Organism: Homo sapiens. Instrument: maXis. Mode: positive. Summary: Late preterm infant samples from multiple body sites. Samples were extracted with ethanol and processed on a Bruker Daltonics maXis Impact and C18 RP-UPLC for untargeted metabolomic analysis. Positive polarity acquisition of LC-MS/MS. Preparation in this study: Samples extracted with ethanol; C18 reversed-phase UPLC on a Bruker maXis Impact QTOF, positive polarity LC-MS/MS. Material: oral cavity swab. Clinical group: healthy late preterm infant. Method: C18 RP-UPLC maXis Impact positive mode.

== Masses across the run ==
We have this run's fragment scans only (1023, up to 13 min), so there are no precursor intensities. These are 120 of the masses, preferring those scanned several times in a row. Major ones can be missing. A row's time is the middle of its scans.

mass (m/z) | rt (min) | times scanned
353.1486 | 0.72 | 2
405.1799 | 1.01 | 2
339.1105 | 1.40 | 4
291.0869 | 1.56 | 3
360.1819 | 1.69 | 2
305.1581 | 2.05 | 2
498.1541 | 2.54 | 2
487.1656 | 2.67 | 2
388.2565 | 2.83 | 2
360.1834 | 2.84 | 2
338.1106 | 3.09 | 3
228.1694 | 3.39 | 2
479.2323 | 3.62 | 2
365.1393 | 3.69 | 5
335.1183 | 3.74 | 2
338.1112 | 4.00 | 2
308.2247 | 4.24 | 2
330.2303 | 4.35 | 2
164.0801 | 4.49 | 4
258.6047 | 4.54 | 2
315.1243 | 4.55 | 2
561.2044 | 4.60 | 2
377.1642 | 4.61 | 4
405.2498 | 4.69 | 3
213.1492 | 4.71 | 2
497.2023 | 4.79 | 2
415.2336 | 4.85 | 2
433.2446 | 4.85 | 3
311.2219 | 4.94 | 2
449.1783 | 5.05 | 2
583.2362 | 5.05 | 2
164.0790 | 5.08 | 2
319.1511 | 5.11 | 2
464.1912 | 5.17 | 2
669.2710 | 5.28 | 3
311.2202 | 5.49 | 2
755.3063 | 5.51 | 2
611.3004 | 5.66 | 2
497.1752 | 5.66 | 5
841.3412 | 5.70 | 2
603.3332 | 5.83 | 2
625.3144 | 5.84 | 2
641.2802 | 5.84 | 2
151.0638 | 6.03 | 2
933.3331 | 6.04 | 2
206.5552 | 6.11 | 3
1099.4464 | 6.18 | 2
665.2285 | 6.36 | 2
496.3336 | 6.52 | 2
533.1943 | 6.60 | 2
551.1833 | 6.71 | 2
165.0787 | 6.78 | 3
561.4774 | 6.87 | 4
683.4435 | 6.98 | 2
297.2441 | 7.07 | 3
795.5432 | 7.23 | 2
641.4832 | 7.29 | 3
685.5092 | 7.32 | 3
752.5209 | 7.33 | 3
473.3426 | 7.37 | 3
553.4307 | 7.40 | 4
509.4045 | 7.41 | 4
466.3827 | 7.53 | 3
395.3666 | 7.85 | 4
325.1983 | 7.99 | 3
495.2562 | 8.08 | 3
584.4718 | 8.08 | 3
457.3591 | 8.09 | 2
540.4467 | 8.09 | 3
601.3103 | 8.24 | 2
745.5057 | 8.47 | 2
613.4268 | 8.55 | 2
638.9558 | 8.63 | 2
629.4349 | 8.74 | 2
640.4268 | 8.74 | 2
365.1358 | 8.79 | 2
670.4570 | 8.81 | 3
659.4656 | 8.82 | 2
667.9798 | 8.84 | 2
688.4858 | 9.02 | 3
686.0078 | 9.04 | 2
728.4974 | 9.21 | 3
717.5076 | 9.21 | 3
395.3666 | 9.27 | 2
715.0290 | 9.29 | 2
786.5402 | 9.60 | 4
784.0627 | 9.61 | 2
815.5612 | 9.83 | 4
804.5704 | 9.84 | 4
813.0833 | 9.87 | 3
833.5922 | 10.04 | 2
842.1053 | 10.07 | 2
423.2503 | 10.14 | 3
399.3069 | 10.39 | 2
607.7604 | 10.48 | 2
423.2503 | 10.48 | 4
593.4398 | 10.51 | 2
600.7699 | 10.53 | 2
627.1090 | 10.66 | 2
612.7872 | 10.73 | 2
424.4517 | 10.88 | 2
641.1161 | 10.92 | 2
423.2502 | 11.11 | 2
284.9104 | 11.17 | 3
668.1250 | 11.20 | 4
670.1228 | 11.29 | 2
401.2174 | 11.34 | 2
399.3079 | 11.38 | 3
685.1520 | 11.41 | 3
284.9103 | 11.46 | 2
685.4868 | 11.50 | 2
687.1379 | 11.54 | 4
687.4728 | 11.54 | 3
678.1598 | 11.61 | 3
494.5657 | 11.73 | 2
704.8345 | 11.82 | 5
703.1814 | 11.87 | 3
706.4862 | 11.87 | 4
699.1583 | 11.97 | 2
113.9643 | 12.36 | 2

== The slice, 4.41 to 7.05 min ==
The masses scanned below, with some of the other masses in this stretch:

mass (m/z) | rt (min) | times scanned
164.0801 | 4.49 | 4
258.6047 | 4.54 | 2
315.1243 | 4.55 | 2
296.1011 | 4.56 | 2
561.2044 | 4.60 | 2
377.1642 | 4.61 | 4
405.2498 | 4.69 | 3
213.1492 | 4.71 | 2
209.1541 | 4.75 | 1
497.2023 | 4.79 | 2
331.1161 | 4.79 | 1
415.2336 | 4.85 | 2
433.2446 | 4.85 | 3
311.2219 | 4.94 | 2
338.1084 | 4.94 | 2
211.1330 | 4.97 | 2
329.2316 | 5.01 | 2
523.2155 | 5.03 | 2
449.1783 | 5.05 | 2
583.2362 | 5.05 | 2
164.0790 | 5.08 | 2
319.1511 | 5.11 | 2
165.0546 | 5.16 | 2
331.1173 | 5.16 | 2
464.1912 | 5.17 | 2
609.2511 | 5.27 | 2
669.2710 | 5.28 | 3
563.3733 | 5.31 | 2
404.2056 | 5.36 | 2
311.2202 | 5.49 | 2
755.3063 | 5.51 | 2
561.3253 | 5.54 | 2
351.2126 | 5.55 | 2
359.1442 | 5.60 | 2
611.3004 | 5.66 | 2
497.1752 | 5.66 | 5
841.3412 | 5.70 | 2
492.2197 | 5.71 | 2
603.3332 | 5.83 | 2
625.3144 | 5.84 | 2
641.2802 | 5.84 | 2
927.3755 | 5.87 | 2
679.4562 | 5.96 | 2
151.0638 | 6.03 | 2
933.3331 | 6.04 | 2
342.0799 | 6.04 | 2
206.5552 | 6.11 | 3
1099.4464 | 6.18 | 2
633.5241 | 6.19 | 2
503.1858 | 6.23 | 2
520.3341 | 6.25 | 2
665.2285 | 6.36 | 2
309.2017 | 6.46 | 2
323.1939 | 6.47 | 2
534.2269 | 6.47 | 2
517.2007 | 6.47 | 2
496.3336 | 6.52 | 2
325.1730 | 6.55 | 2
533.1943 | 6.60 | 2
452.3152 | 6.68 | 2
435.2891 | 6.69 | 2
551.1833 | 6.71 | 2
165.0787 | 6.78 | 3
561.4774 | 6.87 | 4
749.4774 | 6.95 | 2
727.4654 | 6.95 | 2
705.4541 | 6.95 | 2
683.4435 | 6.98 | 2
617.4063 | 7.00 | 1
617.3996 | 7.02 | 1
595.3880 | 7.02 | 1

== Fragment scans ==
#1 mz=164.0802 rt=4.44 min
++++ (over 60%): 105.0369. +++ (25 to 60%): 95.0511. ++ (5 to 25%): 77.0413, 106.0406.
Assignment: Best ion formula, uncertain: C10H11O2+. What was isolated is the M+1 isotope of that ion.

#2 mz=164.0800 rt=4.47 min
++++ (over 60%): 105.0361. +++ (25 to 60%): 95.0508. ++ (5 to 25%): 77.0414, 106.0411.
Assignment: Best ion formula, uncertain: C10H11O2+. What was isolated is the M+1 isotope of that ion.

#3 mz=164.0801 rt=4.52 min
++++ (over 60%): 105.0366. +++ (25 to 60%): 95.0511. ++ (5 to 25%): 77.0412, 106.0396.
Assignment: Best ion formula, uncertain: C10H11O2+. What was isolated is the M+1 isotope of that ion.

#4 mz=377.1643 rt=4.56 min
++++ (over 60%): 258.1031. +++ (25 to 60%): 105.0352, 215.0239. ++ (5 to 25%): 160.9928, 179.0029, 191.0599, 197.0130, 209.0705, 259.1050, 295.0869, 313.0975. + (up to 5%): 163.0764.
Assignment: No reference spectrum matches. Ranked ion formulas (unconfirmed): C18H25N4O3S+ 0.12.

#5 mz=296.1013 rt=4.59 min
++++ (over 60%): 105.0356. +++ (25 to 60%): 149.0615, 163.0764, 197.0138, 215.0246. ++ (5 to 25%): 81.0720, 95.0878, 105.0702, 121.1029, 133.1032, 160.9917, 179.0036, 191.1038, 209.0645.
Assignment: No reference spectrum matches. No formula scored well. Small ions: 121.1029 C9H13+, 95.0878 C7H11+, 81.0720 C6H9+.

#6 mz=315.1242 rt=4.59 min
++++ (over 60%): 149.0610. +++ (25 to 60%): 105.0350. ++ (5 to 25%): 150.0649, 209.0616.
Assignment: Likely Diethylene glycol dibenzoate, O=C(OCCOCCOC(=O)c1ccccc1)c1ccccc1 or a close isomer (C18H18O5, [M+H]+).
Ranked candidates for C18H18O5 [M+H]+: Diethylene glycol dibenzoate, O=C(OCCOCCOC(=O)c1ccccc1)c1ccccc1, p=0.48; not listed, p=0.52
Peak formulas, by exact mass: 105.0350 = C7H5O+; 149.0610 = C9H9O2+ loss of C9H10O3; 209.0616 = C14H9O2+ loss of C4H10O3

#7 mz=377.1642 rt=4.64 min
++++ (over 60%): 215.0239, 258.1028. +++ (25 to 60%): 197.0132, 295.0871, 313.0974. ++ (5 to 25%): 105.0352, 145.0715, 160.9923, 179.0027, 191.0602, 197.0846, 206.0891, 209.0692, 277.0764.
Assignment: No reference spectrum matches. Ranked ion formulas (unconfirmed): C18H25N4O3S+ 0.12.

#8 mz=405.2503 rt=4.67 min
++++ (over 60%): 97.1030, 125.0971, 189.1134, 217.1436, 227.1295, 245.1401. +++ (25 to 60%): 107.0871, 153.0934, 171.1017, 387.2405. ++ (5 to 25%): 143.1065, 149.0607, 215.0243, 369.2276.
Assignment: Best ion formula, uncertain: C20H37O8+.
Peak formulas, by exact mass: 97.1030 = C7H13+; 107.0871 = C8H11+; 125.0971 = C8H13O+; 143.1065 = C8H15O2+; 149.0607 = C9H9O2+; 153.0934 = C9H13O2+; 171.1017 = C9H15O3+; 189.1134 = C9H17O4+; 217.1436 = C11H21O4+ loss of C9H16O4; 227.1295 = C12H19O4+ loss of C8H18O4; 245.1401 = C12H21O5+ loss of C8H16O3; 369.2276 = C20H33O6+ loss of 2 H2O; 387.2405 = C20H35O7+ loss of H2O

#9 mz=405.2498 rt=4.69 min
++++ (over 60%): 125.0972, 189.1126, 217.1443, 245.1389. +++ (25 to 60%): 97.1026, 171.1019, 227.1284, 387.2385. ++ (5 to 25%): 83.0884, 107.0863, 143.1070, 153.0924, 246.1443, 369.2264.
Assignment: Best ion formula, uncertain: C20H37O8+.
Peak formulas, by exact mass: 97.1026 = C7H13+; 107.0863 = C8H11+; 125.0972 = C8H13O+; 143.1070 = C8H15O2+; 153.0924 = C9H13O2+; 171.1019 = C9H15O3+; 189.1126 = C9H17O4+; 217.1443 = C11H21O4+ loss of C9H16O4; 227.1284 = C12H19O4+ loss of C8H18O4; 245.1389 = C12H21O5+ loss of C8H16O3; 369.2264 = C20H33O6+ loss of 2 H2O; 387.2385 = C20H35O7+ loss of H2O

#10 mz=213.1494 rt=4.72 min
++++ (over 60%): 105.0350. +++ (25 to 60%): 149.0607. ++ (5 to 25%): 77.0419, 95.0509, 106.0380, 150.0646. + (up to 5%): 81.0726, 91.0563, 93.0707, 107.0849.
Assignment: The ion is C12H21O3+. A better scan would help confirm this.
Peak formulas, by exact mass: 91.0563 = C7H7+; 93.0707 = C7H9+ loss of C5H12O3; 95.0509 = C6H7O+ loss of C6H14O2; 105.0350 = C7H5O+

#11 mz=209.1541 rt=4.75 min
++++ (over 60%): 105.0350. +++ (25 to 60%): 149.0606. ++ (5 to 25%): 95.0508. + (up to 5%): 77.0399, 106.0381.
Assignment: The ion is C13H21O2+.
Peak formulas, by exact mass: 77.0399 = C6H5+ loss of C7H16O2; 95.0508 = C6H7O+ loss of C7H14O; 105.0350 = C7H5O+

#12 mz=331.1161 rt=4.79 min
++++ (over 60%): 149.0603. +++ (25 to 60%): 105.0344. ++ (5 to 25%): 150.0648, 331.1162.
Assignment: Likely formula C18H18O6 ([M+H]+, ion C18H19O6+). Likely class: Benzene and substituted derivatives.
Ranked candidates for C18H18O6 [M+H]+: O=C(OCCOOCCOC(=O)c1ccccc1)c1ccccc1 (in silico), p=0.11; O=C(OCCOCCOC(=O)c1ccccc1O)c1ccccc1 (in silico), p=0.04; not listed, p=0.85
Peak formulas, by exact mass: 105.0344 = C7H5O+; 149.0603 = C9H9O2+ loss of C9H10O4; 331.1162 = C18H19O6+ (precursor)

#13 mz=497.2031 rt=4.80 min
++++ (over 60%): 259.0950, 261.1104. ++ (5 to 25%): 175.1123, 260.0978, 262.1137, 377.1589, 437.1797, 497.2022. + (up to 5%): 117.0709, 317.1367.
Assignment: Likely formula C22H34O11 ([M+Na]+, ion C22H34NaO11+). A better scan would help confirm this.
Peak formulas, by exact mass: 437.1797 = C20H30NaO9+ loss of C2H4O2; 497.2022 = C22H34NaO11+ (precursor)

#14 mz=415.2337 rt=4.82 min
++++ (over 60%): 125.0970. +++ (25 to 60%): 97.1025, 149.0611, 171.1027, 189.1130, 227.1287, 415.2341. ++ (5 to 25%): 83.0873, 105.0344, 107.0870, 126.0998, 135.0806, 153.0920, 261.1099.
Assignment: Best ion formula, uncertain: C21H35O8+.
Peak formulas, by exact mass: 83.0873 = C6H11+; 97.1025 = C7H13+; 105.0344 = C7H5O+; 107.0870 = C8H11+; 125.0970 = C8H13O+; 135.0806 = C9H11O+; 149.0611 = C9H9O2+; 153.0920 = C9H13O2+; 171.1027 = C9H15O3+; 189.1130 = C9H17O4+; 227.1287 = C12H19O4+ loss of C9H16O4; 415.2341 = C21H35O8+ (precursor)

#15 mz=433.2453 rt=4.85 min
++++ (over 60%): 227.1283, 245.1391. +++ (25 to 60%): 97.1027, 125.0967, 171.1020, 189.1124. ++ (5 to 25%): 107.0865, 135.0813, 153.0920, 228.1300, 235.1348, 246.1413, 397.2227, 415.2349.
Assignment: Reads as magnesium adduct ion (MgC18H39N3O5S+).

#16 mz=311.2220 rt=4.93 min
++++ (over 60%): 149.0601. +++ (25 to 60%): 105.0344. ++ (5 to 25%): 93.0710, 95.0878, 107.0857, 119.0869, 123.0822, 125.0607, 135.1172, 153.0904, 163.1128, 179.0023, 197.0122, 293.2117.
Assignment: Best ion formula, uncertain: C18H31O4+.
Peak formulas, by exact mass: 93.0710 = C7H9+; 95.0878 = C7H11+; 105.0344 = C7H5O+; 107.0857 = C8H11+; 119.0869 = C9H11+ loss of C9H20O4; 123.0822 = C8H11O+ loss of C10H20O3; 125.0607 = C7H9O2+ loss of C11H22O2; 135.1172 = C10H15+ loss of C8H16O4; 149.0601 = C9H9O2+; 153.0904 = C9H13O2+ loss of C9H18O2; 163.1128 = C11H15O+ loss of C7H16O3; 293.2117 = C18H29O3+ loss of H2O

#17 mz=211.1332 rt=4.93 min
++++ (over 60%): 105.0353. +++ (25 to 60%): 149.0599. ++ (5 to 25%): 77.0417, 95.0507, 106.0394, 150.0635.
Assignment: Likely formula C12H18O3 ([M+H]+, ion C12H19O3+).
Peak formulas, by exact mass: 95.0507 = C6H7O+ loss of C6H12O2; 105.0353 = C7H5O+; 149.0599 = C9H9O2+

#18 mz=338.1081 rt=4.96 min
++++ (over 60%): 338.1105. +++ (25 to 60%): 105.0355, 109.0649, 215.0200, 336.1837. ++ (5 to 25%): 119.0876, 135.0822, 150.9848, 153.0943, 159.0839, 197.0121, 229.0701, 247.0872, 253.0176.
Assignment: Best ion formula, uncertain: C18H18NaO5+. What was isolated is the M+1 isotope of that ion.

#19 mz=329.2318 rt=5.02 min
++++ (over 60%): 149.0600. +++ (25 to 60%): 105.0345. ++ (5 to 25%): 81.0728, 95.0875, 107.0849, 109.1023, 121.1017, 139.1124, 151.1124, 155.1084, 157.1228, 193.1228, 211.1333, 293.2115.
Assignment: Tentatively the lipid FA 18:2;O3 (C18H32O5, [M+H]+).
Peak formulas, by exact mass: 95.0875 = C7H11+; 105.0345 = C7H5O+; 107.0849 = C8H11+; 109.1023 = C8H13+; 121.1017 = C9H13+; 139.1124 = C9H15O+ loss of C9H18O4; 149.0600 = C9H9O2+; 151.1124 = C10H15O+ loss of C8H18O4; 155.1084 = C9H15O2+ loss of C9H18O3; 157.1228 = C9H17O2+ loss of C9H16O3; 211.1333 = C12H19O3+ loss of C6H14O2; 293.2115 = C18H29O3+ loss of 2 H2O

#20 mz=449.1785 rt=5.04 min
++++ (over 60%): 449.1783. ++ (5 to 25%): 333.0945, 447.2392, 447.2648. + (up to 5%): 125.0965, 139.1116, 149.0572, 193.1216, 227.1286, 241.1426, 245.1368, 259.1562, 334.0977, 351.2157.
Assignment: Best ion formula, uncertain: C21H30NaO9+.
Peak formulas, by exact mass: 125.0965 = C8H13O+; 149.0572 = C7H10NaO2+; 259.1562 = C13H23O5+ loss of C8H7NaO4; 333.0945 = C15H18NaO7+ loss of C6H12O2; 449.1783 = C21H30NaO9+ (precursor)

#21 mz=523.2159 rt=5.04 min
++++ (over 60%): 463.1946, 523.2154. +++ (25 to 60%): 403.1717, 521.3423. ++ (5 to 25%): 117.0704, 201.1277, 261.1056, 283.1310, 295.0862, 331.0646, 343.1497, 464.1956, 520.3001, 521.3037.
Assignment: Likely formula C24H36O11 ([M+Na]+, ion C24H36NaO11+).
Peak formulas, by exact mass: 117.0704 = C9H9+; 295.0862 = C14H15O7+; 343.1497 = C18H24NaO5+ loss of C6H12O6; 403.1717 = C20H28NaO7+ loss of C4H8O4; 463.1946 = C22H32NaO9+ loss of C2H4O2; 523.2154 = C24H36NaO11+ (precursor)

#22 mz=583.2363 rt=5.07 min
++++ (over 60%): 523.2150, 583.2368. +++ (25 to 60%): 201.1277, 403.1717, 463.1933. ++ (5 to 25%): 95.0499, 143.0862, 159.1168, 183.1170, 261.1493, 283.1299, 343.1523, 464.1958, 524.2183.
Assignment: Likely formula C26H40O13 ([M+Na]+, ion C26H40NaO13+).
Peak formulas, by exact mass: 95.0499 = C6H7O+; 143.0862 = C11H11+; 283.1299 = C16H20NaO3+; 343.1523 = C18H24NaO5+; 403.1717 = C20H28NaO7+ loss of C6H12O6; 523.2150 = C24H36NaO11+ loss of C2H4O2; 583.2368 = C26H40NaO13+ (precursor)

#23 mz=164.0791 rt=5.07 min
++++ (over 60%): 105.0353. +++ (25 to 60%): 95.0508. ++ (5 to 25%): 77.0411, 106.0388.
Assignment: The ion is C10H11O2+. What was isolated is the M+1 isotope of that ion.

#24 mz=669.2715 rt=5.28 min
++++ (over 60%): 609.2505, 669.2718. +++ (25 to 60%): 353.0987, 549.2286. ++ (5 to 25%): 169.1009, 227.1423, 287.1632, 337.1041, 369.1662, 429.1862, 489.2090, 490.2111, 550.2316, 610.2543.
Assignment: Likely formula C30H46O15 ([M+Na]+, ion C30H46NaO15+). A better scan would help confirm this.
Peak formulas, by exact mass: 369.1662 = C20H26NaO5+; 429.1862 = C22H30NaO7+; 489.2090 = C24H34NaO9+ loss of C6H12O6; 549.2286 = C26H38NaO11+ loss of C4H8O4; 609.2505 = C28H42NaO13+ loss of C2H4O2; 669.2718 = C30H46NaO15+ (precursor)

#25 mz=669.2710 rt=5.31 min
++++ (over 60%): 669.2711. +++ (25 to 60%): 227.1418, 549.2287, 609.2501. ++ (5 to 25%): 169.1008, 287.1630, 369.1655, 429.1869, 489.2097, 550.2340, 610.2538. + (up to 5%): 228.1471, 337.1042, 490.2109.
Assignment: Best ion formula, uncertain: C30H46NaO15+. A better scan would help confirm this.
Peak formulas, by exact mass: 369.1655 = C20H26NaO5+; 429.1869 = C22H30NaO7+; 489.2097 = C24H34NaO9+ loss of C6H12O6; 549.2287 = C26H38NaO11+ loss of C4H8O4; 609.2501 = C28H42NaO13+ loss of C2H4O2; 669.2711 = C30H46NaO15+ (precursor)

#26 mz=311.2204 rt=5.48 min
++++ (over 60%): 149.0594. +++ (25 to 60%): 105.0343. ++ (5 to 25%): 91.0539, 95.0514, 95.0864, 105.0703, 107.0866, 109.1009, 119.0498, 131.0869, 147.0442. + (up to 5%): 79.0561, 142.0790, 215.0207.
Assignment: The ion is C18H31O4+. A better scan would help confirm this.
Peak formulas, by exact mass: 79.0561 = C6H7+; 91.0539 = C7H7+; 95.0514 = C6H7O+; 95.0864 = C7H11+; 105.0343 = C7H5O+; 105.0703 = C8H9+; 107.0866 = C8H11+; 109.1009 = C8H13+; 119.0498 = C8H7O+; 131.0869 = C10H11+; 147.0442 = C9H7O2+; 149.0594 = C9H9O2+

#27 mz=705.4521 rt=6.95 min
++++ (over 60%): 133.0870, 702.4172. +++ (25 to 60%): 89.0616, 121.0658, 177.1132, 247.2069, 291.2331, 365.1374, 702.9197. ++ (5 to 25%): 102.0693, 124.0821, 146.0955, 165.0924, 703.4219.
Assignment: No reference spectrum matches. No formula scored well. Small ions: 89.0616 C4H9O2+.

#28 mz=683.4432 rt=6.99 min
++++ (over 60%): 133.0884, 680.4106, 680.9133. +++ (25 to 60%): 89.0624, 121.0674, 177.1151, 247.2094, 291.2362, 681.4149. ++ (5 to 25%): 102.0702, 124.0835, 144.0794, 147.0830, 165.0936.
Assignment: Best ion formula, uncertain: C35H64NaO11+. A better scan would help confirm this.

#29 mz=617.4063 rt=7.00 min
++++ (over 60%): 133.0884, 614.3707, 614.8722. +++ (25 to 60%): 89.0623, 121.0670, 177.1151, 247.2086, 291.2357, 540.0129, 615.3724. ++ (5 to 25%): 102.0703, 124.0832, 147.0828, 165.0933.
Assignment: Best ion formula, uncertain: C36H57O8+.

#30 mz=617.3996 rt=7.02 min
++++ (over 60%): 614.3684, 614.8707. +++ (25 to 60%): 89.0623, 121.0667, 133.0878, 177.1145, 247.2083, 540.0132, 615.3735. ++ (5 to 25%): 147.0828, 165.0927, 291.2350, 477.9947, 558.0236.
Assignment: Best ion formula, uncertain: C36H57O8+.

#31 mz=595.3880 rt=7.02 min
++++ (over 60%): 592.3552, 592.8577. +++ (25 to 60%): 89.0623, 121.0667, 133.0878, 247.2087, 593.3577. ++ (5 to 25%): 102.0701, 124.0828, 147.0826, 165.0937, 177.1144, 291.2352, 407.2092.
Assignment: Best ion formula, uncertain: C31H56NaO9+. A better scan would help confirm this.

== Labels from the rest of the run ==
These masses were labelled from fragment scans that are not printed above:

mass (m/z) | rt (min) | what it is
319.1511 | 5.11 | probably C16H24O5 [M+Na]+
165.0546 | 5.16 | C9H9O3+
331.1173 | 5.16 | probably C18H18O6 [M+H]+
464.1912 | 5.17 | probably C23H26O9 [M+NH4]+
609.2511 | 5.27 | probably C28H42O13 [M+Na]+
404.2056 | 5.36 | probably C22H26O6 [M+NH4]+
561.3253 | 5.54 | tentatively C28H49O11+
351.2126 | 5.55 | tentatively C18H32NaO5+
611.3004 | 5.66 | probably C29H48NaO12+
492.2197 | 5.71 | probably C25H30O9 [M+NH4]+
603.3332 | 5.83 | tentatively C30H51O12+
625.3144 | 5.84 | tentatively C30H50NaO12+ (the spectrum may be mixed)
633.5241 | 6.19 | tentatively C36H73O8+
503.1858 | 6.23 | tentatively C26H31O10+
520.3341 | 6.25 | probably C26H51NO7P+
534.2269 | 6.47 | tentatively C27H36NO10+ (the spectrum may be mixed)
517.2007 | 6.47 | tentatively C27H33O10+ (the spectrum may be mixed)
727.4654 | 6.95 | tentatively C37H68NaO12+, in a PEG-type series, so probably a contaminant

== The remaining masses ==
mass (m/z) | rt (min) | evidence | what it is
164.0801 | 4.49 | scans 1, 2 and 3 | perhaps an isotope peak of C10H11O2+
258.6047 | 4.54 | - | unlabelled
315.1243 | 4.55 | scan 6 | likely Diethylene glycol dibenzoate or an isomer, C18H18O5 [M+H]+, usually a lab contaminant
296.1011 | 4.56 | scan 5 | unlabelled
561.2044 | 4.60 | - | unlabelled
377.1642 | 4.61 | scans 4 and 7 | unlabelled
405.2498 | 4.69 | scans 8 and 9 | tentatively C20H37O8+
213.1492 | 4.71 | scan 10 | probably C12H21O3+
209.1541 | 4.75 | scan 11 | C13H21O2+
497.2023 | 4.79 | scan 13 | probably C22H34O11 [M+Na]+
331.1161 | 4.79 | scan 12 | probably C18H18O6 [M+H]+
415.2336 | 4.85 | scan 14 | tentatively C21H35O8+
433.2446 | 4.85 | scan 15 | probably a magnesium adduct ion
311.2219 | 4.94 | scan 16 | tentatively C18H31O4+
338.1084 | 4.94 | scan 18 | perhaps an isotope peak of C18H18NaO5+
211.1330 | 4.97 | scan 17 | probably C12H18O3 [M+H]+
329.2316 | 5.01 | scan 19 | tentatively FA 18:2;O3, C18H32O5 [M+H]+
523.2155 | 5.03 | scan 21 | probably C24H36O11 [M+Na]+
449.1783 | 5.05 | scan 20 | tentatively C21H30NaO9+
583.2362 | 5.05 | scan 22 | probably C26H40O13 [M+Na]+
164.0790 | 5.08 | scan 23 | perhaps an isotope peak of C10H11O2+
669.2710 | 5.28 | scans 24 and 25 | probably C30H46O15 [M+Na]+
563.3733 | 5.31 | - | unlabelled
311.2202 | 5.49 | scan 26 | probably C18H31O4+
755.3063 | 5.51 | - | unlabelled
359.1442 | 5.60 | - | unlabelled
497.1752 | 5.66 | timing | probably [M+Na]+ of the molecule that gives 492.2197 (C25H30O9)
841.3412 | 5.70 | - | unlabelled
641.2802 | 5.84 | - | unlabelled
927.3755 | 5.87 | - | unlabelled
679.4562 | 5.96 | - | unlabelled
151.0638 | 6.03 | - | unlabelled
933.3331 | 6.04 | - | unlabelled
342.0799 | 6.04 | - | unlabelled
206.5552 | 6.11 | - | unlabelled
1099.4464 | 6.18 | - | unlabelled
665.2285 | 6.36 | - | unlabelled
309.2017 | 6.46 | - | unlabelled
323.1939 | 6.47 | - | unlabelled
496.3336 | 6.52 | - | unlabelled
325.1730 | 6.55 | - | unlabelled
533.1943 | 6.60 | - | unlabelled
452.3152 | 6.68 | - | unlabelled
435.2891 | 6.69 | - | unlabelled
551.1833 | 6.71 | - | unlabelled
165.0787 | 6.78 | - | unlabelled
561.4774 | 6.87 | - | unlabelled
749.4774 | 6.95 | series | probably a PEG-type polymer or detergent, in a series with steps of C2H4O
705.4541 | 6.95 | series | probably a PEG-type polymer or detergent, in a series with steps of C2H4O
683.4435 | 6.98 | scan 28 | tentatively C35H64NaO11+, in a PEG-type series, so probably a contaminant
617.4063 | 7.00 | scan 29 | tentatively C36H57O8+
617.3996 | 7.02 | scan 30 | tentatively C36H57O8+
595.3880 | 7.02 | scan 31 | tentatively C31H56NaO9+

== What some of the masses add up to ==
- At 5.71 min, 2 masses probably come from one molecule, C25H30O9: 492.2197 [M+NH4]+ and 497.1752 [M+Na]+.